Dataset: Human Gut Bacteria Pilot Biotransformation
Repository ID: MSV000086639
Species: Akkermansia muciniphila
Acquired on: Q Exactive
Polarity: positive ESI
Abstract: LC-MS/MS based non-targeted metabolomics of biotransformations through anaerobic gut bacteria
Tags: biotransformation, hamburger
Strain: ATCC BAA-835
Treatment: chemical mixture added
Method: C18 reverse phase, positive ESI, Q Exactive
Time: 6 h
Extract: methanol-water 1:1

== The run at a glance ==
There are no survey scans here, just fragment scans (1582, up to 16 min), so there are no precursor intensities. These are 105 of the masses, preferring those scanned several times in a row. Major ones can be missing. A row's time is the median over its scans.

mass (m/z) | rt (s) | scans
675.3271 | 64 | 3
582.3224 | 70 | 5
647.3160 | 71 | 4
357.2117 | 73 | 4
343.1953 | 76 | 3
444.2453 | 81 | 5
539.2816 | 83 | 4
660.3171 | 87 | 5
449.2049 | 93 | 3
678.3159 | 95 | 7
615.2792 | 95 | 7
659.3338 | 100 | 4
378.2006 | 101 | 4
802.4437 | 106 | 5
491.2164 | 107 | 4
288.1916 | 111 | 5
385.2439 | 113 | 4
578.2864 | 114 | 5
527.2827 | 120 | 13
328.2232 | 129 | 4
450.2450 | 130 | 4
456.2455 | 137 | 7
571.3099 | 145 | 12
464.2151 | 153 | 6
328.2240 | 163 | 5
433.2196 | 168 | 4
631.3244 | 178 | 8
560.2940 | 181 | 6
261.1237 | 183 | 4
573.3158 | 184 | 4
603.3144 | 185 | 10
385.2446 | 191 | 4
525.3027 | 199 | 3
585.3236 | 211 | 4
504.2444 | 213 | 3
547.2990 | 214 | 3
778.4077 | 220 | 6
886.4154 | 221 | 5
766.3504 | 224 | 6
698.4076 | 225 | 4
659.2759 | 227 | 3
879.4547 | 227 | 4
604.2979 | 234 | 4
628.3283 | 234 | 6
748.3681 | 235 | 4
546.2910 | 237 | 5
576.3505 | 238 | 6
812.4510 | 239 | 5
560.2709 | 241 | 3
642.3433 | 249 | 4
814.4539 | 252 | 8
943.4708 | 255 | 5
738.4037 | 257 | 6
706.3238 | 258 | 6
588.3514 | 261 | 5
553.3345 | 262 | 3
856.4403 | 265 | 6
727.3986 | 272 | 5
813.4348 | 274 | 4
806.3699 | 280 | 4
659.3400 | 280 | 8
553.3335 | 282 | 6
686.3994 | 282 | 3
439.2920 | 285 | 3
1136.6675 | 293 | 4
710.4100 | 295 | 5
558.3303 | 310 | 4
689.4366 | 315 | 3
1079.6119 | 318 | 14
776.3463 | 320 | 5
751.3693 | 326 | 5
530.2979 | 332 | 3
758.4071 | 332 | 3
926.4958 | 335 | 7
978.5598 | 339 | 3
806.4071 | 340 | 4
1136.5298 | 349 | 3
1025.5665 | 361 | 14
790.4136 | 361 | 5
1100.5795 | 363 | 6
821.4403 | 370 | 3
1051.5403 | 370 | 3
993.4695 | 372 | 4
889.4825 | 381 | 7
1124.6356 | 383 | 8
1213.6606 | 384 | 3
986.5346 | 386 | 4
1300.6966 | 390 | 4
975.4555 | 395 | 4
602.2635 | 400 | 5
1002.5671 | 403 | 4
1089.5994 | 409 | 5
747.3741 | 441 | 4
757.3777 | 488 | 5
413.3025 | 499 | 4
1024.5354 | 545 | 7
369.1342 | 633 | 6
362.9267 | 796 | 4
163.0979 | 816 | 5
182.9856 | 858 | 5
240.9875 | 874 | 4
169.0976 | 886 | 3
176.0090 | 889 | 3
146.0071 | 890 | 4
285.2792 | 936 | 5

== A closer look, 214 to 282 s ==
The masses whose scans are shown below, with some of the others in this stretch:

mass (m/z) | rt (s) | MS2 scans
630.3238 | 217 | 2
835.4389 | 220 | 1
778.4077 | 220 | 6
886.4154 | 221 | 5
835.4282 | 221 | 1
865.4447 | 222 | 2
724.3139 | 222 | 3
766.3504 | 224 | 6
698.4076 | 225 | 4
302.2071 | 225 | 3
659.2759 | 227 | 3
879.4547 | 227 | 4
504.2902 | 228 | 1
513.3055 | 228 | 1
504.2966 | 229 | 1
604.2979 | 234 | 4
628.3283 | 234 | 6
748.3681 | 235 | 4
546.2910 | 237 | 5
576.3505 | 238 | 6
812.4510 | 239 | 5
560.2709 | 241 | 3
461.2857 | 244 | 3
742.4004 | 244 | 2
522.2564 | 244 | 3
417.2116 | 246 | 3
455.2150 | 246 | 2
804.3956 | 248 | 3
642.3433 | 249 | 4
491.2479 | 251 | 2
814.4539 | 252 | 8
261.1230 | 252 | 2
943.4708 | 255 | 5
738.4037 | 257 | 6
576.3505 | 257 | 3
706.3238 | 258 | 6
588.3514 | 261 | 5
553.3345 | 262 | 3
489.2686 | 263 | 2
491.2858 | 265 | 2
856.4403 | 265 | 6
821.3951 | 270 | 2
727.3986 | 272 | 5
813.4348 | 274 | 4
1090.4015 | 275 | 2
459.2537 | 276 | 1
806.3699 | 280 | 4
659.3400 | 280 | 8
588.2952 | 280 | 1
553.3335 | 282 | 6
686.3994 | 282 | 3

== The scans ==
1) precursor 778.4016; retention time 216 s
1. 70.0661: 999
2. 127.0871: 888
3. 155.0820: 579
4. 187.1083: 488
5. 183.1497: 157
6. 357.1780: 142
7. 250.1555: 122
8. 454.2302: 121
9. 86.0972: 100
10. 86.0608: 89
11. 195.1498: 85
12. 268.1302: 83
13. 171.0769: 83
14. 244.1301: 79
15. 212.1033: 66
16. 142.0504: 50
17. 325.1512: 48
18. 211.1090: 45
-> Low-mass fragments fit 86.0972 C5H12N+, 86.0608 C4H8NO+, 70.0661 C4H8N+.

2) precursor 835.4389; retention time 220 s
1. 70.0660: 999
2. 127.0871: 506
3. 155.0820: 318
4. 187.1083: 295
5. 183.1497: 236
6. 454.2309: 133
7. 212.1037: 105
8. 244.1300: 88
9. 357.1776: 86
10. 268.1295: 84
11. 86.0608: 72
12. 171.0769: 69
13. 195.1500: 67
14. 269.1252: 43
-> Ion C37H59N10O12+, likely [M+H]+ of C37H58N10O12; structure open.
Peaks:
70.0660 C4H8N+
86.0608 C4H8NO+
127.0871 C6H11N2O+
155.0820 C7H11N2O2+
171.0769 C7H11N2O3+
183.1497 C10H19N2O+
187.1083 C8H15N2O3+
195.1500 C11H19N2O+
212.1037 C9H14N3O3+

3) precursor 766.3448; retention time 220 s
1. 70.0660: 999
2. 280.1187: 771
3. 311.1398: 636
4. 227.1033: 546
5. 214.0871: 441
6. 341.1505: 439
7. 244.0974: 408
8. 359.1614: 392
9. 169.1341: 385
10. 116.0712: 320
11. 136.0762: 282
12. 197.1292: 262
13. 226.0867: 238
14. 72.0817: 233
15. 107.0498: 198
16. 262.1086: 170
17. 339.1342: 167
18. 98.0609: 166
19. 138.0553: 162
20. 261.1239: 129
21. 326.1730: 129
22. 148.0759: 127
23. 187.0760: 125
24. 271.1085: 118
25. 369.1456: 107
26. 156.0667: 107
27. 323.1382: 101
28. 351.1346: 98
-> Ion C35H52N5O14+, likely [M+H]+ of C35H51N5O14; structure open.
Peaks:
70.0660 C4H8N+
72.0817 C4H10N+
98.0609 C5H8NO+
107.0498 C7H7O+
116.0712 C5H10NO2+
136.0762 C8H10NO+
138.0553 C7H8NO2+
148.0759 C9H10NO+
156.0667 C7H10NO3+
169.1341 C9H17N2O+
187.0760 C12H11O2+
197.1292 C10H17N2O2+
214.0871 C13H12NO2+
226.0867 C14H12NO2+
227.1033 C10H15N2O4+
244.0974 C14H14NO3+
261.1239 C14H17N2O3+
271.1085 C15H15N2O3+
311.1398 C18H19N2O3+
326.1730 C15H24N3O5+
339.1342 C19H19N2O4+
341.1505 C19H21N2O4+
359.1614 C19H23N2O5+
369.1456 C20H21N2O5+
Candidates for C35H51N5O14 [M+H]+, with the chance of each:
0.19 CC(C)C(NC(=O)C1CCCN1C(=O)C(Cc1ccc(O)cc1)NCC(=O)C(O)C(O)C(O)CO)C(=O)NC(CCC(=O)O)C(=O)N1CCCC1C(=O)O (in silico)
0.81 none of these

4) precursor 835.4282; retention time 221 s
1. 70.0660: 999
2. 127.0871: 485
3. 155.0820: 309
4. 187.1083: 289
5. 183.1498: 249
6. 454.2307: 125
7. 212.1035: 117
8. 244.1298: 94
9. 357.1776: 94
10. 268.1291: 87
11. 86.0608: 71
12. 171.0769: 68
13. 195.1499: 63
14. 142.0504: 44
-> Ion C37H59N10O12+, likely [M+H]+ of C37H58N10O12; structure open.
Peaks:
70.0660 C4H8N+
86.0608 C4H8NO+
127.0871 C6H11N2O+
142.0504 C6H8NO3+
155.0820 C7H11N2O2+
171.0769 C7H11N2O3+
183.1498 C10H19N2O+
187.1083 C8H15N2O3+
195.1499 C11H19N2O+
212.1035 C9H14N3O3+

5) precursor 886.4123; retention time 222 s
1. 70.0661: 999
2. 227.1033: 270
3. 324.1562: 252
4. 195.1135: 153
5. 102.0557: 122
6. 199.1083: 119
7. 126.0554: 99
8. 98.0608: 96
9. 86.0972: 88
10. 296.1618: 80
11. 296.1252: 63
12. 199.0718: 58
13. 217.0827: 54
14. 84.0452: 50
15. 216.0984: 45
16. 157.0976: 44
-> Low-mass fragments fit 102.0557 C4H8NO2+, 86.0972 C5H12N+, 84.0452 C4H6NO+, 70.0661 C4H8N+.

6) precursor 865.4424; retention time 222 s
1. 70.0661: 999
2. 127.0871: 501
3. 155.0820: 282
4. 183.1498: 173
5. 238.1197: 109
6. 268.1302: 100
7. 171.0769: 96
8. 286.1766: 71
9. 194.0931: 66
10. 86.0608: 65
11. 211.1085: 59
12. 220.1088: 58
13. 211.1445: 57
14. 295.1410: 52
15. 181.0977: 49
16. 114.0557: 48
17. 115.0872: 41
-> Low-mass fragments fit 86.0608 C4H8NO+, 70.0661 C4H8N+.

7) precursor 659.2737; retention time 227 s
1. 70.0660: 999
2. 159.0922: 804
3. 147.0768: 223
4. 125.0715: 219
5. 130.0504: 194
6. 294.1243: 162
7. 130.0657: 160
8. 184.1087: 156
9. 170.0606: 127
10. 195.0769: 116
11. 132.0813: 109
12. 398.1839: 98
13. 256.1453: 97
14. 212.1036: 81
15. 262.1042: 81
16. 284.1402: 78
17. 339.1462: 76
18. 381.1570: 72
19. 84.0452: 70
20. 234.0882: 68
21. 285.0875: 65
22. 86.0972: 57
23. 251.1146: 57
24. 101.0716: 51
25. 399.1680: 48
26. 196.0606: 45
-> Likely NC(=O)CCC(NC(=O)C(CC(=O)O)NC(=O)C(Cc1c[nH]c2ccccc12)NC(=O)C1CCCN1C(=O)C(N)CC(N)=O)C(=O)O or a close isomer (C29H38N8O10, [M+H]+). Likely class: Polypeptides.
Peaks:
70.0660 C4H8N+
84.0452 C4H6NO+
86.0972 C5H12N+
101.0716 C4H9N2O+
125.0715 C6H9N2O+
130.0504 C5H8NO3+
130.0657 C9H8N+
132.0813 C9H10N+
147.0768 C5H11N2O3+
159.0922 C10H11N2+
170.0606 C11H8NO+
184.1087 C8H14N3O2+
195.0769 C9H11N2O3+
196.0606 C9H10NO4+
212.1036 C9H14N3O3+
234.0882 C11H12N3O3+
256.1453 C15H18N3O+
284.1402 C16H18N3O2+
294.1243 C17H16N3O2+

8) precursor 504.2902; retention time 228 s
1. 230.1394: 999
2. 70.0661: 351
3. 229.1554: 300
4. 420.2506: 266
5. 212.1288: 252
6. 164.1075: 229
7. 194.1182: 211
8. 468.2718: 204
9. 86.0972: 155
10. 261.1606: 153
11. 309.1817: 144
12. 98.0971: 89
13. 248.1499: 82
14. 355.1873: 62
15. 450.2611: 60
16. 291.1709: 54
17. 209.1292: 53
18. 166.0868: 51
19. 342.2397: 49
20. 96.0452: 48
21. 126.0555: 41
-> Tentative composition C23H42N3O9+.
Peaks:
70.0661 C4H8N+
86.0972 C5H12N+
96.0452 C5H6NO+
98.0971 C6H12N+
126.0555 C6H8NO2+
164.1075 C10H14NO+
166.0868 C9H12NO2+
194.1182 C11H16NO2+
209.1292 C11H17N2O2+
212.1288 C11H18NO3+
229.1554 C11H21N2O3+
230.1394 C11H20NO4+
248.1499 C11H22NO5+
261.1606 C15H21N2O2+
309.1817 C16H25N2O4+
342.2397 C17H32N3O4+
355.1873 C17H27N2O6+
420.2506 C22H34N3O5+
450.2611 C23H36N3O6+
468.2718 C23H38N3O7+

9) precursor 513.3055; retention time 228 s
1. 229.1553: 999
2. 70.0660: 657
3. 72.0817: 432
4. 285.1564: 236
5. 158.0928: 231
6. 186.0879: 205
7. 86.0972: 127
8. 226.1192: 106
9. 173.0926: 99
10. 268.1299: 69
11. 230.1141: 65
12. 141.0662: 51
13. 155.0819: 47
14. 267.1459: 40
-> Tentative composition C23H41N6O7+.
Peaks:
70.0660 C4H8N+
72.0817 C4H10N+
86.0972 C5H12N+
141.0662 C6H9N2O2+
155.0819 C7H11N2O2+
158.0928 C6H12N3O2+
173.0926 C7H13N2O3+
186.0879 C7H12N3O3+
226.1192 C10H16N3O3+
229.1553 C11H21N2O3+
230.1141 C9H16N3O4+
268.1299 C12H18N3O4+
285.1564 C12H21N4O4+

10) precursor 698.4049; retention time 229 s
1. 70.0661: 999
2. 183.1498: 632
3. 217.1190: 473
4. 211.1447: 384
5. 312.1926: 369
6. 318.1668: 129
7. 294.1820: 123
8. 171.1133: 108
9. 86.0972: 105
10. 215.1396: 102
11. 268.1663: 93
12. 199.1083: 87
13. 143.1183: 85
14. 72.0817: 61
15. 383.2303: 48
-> Ion C32H56N7O10+, likely [M+H]+ of C32H55N7O10; structure open. A better scan would help confirm this.
Peaks:
70.0661 C4H8N+
72.0817 C4H10N+
86.0972 C5H12N+
143.1183 C7H15N2O+
171.1133 C8H15N2O2+
183.1498 C10H19N2O+
199.1083 C9H15N2O3+
211.1447 C11H19N2O2+
215.1396 C10H19N2O3+
268.1663 C13H22N3O3+
294.1820 C15H24N3O3+

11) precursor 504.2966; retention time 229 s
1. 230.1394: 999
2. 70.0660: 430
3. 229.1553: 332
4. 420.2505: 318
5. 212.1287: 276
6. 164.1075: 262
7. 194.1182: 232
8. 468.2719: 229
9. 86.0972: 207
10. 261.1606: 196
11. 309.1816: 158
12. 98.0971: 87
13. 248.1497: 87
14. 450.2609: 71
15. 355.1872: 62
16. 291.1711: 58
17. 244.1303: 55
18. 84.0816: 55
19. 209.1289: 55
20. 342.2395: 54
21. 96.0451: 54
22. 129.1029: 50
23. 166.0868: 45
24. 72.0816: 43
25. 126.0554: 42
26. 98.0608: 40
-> Low-mass fragments fit 98.0971 C6H12N+, 86.0972 C5H12N+, 84.0816 C5H10N+, 70.0660 C4H8N+.

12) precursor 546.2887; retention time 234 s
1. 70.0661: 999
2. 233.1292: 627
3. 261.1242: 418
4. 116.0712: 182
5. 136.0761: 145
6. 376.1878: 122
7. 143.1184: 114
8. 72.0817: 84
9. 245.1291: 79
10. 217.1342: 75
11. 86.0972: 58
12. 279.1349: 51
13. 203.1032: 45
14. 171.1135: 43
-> Tentatively CC(N)C(=O)NC(C(=O)N1CCCC1C(=O)NC(Cc1ccc(O)cc1)C(=O)N1CCCC1C(=O)O)C(C)C or a related isomer (C27H39N5O7, [M+H]+).
Peaks:
70.0661 C4H8N+
72.0817 C4H10N+
86.0972 C5H12N+
116.0712 C5H10NO2+
136.0761 C8H10NO+
143.1184 C7H15N2O+
171.1135 C8H15N2O2+
203.1032 C8H15N2O4+
217.1342 C13H17N2O+
233.1292 C13H17N2O2+
245.1291 C14H17N2O2+
261.1242 C14H17N2O3+
279.1349 C14H19N2O4+
376.1878 C19H26N3O5+

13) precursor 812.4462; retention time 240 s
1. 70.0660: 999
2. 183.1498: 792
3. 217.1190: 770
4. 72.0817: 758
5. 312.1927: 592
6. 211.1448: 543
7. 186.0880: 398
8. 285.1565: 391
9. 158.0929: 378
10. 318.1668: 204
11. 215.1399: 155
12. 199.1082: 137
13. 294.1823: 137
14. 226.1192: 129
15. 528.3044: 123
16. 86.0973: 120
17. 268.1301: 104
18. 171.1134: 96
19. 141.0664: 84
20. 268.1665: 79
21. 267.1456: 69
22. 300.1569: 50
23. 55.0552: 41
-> Tentative composition C36H62N9O12+.
Peaks:
55.0552 C4H7+
70.0660 C4H8N+
72.0817 C4H10N+
86.0973 C5H12N+
141.0664 C6H9N2O2+
158.0929 C6H12N3O2+
171.1134 C8H15N2O2+
183.1498 C10H19N2O+
186.0880 C7H12N3O3+
199.1082 C9H15N2O3+
211.1448 C11H19N2O2+
215.1399 C10H19N2O3+
226.1192 C10H16N3O3+
268.1665 C13H22N3O3+
294.1823 C15H24N3O3+

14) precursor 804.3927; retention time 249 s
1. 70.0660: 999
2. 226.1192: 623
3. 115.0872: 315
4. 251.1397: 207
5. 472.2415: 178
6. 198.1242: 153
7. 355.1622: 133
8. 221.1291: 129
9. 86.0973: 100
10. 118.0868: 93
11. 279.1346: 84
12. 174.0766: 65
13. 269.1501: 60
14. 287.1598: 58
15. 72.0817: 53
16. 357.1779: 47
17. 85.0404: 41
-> Low-mass fragments fit 118.0868 C5H12NO2+, 115.0872 C5H11N2O+, 86.0973 C5H12N+, 72.0817 C4H10N+, 70.0660 C4H8N+.

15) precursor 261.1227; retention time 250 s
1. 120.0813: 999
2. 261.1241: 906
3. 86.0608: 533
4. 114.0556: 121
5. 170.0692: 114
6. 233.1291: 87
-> Likely cyclo(Phe-4-Hyp), O=C1C(Cc2ccccc2)N=C(O)C2CC(O)CN12 (C14H16N2O3, [M+H]+).
Peaks:
86.0608 C4H8NO+
114.0556 C5H8NO2+
120.0813 C8H10N+ phenylalanine immonium
170.0692 C7H10N2O3+•
233.1291 C13H17N2O2+
261.1241 C14H17N2O3+ (precursor)
Candidates for C14H16N2O3 [M+H]+, with the chance of each:
0.73 cyclo(Phe-4-Hyp), O=C1C(Cc2ccccc2)N=C(O)C2CC(O)CN12
0.10 cyclo(-L-Phe-D-6-Hyp), O=C1C(Cc2ccccc2)N=C(O)C2(O)CCCN12
0.17 none of these

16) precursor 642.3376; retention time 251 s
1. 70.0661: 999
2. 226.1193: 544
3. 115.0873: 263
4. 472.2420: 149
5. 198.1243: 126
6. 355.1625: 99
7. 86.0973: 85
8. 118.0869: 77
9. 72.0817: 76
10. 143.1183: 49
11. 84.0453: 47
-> Low-mass fragments fit 118.0869 C5H12NO2+, 115.0873 C5H11N2O+, 86.0973 C5H12N+, 72.0817 C4H10N+, 70.0661 C4H8N+.

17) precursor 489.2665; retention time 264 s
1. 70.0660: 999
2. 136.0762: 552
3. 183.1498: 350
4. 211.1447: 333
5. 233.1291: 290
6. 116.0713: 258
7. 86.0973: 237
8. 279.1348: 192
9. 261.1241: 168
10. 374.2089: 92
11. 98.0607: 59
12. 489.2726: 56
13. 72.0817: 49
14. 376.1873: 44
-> Tentatively CC(C)CC(N)C(=O)N1CCCC1C(=O)NC(Cc1ccc(O)cc1)C(=O)N1CCCC1C(=O)O or a related isomer (C25H36N4O6, [M+H]+). Likely class: Polypeptides.
Peaks:
70.0660 C4H8N+
72.0817 C4H10N+
86.0973 C5H12N+
98.0607 C5H8NO+
116.0713 C5H10NO2+
136.0762 C8H10NO+
183.1498 C10H19N2O+
211.1447 C11H19N2O2+
233.1291 C13H17N2O2+
261.1241 C14H17N2O3+
279.1348 C14H19N2O4+
374.2089 C20H28N3O4+
376.1873 C19H26N3O5+
489.2726 C25H37N4O6+ (precursor)

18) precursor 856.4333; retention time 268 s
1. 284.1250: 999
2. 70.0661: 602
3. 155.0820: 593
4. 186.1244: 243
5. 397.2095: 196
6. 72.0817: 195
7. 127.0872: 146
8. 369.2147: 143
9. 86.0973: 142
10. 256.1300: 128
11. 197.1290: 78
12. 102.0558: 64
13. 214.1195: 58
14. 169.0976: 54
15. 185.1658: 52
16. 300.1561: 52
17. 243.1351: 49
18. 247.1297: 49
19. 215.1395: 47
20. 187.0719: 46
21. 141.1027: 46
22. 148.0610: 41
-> Low-mass fragments fit 102.0558 C4H8NO2+, 86.0973 C5H12N+, 72.0817 C4H10N+, 70.0661 C4H8N+.

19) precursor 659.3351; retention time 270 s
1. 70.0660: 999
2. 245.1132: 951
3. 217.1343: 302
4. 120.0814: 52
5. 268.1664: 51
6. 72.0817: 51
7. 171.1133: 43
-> Likely CC(NC(=O)C(N)C(C)C)C(=O)N1CCCC1C(=O)NC(Cc1ccccc1)C(=O)N1CCCC1C(=O)NC(CCC(=O)O)C(=O)O or a close isomer (C32H46N6O9, [M+H]+). Likely class: Carboxylic acids and derivatives.
Peaks:
70.0660 C4H8N+
72.0817 C4H10N+
120.0814 C8H10N+
171.1133 C8H15N2O2+
217.1343 C13H17N2O+
245.1132 C10H17N2O5+
268.1664 C13H22N3O3+

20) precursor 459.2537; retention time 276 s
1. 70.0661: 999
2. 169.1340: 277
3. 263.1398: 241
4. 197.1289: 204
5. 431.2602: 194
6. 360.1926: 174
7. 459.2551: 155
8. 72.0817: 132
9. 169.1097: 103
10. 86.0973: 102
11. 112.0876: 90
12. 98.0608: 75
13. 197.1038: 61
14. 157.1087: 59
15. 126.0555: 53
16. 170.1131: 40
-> Mass differences fit CO to 431.2602. Low-mass fragments fit 86.0973 C5H12N+, 72.0817 C4H10N+, 70.0661 C4H8N+.

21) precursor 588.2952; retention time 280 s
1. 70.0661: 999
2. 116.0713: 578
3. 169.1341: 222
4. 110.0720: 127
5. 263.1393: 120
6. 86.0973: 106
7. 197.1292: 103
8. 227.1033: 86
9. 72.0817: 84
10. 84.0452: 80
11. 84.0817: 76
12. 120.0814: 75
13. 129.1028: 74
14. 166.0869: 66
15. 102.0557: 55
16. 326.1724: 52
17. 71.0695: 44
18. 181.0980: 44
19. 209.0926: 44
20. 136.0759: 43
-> Low-mass fragments fit 120.0814 C8H10N+, 116.0713 C5H10NO2+, 102.0557 C4H8NO2+, 86.0973 C5H12N+, 84.0817 C5H10N+, 84.0452 C4H6NO+, 72.0817 C4H10N+, 70.0661 C4H8N+.

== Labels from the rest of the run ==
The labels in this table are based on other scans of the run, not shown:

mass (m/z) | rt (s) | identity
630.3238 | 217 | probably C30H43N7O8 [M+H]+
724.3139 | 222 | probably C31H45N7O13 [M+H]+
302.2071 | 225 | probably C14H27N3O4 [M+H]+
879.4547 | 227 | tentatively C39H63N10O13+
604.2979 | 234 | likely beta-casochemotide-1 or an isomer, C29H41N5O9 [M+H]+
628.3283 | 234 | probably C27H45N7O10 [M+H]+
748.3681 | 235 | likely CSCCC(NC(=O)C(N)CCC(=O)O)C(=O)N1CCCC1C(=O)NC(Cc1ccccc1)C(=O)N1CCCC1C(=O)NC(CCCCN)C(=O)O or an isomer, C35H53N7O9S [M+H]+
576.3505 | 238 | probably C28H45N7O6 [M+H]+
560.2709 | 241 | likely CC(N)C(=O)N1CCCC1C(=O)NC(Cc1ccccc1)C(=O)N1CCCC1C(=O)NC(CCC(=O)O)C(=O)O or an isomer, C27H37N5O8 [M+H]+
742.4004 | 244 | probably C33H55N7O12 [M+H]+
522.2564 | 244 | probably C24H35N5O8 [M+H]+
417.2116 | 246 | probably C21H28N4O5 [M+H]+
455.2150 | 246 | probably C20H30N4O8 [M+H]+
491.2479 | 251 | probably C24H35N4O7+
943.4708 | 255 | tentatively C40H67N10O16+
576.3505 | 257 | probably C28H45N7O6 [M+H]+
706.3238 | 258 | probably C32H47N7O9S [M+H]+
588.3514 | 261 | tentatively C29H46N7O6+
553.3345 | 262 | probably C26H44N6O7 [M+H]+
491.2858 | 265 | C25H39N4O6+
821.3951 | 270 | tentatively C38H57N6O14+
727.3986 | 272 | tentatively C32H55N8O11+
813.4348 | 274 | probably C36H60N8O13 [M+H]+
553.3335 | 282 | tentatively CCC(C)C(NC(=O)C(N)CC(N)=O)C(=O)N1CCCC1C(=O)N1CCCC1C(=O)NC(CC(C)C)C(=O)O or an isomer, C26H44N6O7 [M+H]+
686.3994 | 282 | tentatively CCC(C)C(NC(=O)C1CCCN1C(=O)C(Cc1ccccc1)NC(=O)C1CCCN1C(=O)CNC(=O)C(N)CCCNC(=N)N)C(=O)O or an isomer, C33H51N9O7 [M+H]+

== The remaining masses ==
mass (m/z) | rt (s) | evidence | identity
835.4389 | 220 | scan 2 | probably C37H58N10O12 [M+H]+
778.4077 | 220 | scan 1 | no label
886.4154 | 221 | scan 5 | no label
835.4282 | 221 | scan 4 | probably C37H58N10O12 [M+H]+
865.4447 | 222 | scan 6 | no label
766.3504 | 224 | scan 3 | probably C35H51N5O14 [M+H]+
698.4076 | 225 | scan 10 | probably C32H55N7O10 [M+H]+
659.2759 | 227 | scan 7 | likely NC(=O)CCC(NC(=O)C(CC(=O)O)NC(=O)C(Cc1c[nH]c2ccccc12)NC(=O)C1CCCN1C(=O)C(N)CC(N)=O)C(=O)O or an isomer, C29H38N8O10 [M+H]+
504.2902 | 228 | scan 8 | tentatively C23H42N3O9+
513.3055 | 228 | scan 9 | tentatively C23H41N6O7+
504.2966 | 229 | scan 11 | no label
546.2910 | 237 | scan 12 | tentatively CC(N)C(=O)NC(C(=O)N1CCCC1C(=O)NC(Cc1ccc(O)cc1)C(=O)N1CCCC1C(=O)O)C(C)C or an isomer, C27H39N5O7 [M+H]+
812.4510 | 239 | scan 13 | tentatively C36H62N9O12+
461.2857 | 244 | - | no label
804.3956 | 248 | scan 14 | no label
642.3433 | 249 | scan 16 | no label
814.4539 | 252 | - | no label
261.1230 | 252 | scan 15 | likely cyclo(Phe-4-Hyp), C14H16N2O3 [M+H]+
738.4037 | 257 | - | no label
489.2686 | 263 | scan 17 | tentatively CC(C)CC(N)C(=O)N1CCCC1C(=O)NC(Cc1ccc(O)cc1)C(=O)N1CCCC1C(=O)O or an isomer, C25H36N4O6 [M+H]+
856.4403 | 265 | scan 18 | no label
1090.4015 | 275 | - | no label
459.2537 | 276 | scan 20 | no label
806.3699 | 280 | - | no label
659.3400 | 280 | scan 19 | likely CC(NC(=O)C(N)C(C)C)C(=O)N1CCCC1C(=O)NC(Cc1ccccc1)C(=O)N1CCCC1C(=O)NC(CCC(=O)O)C(=O)O or an isomer, C32H46N6O9 [M+H]+
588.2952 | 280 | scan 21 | no label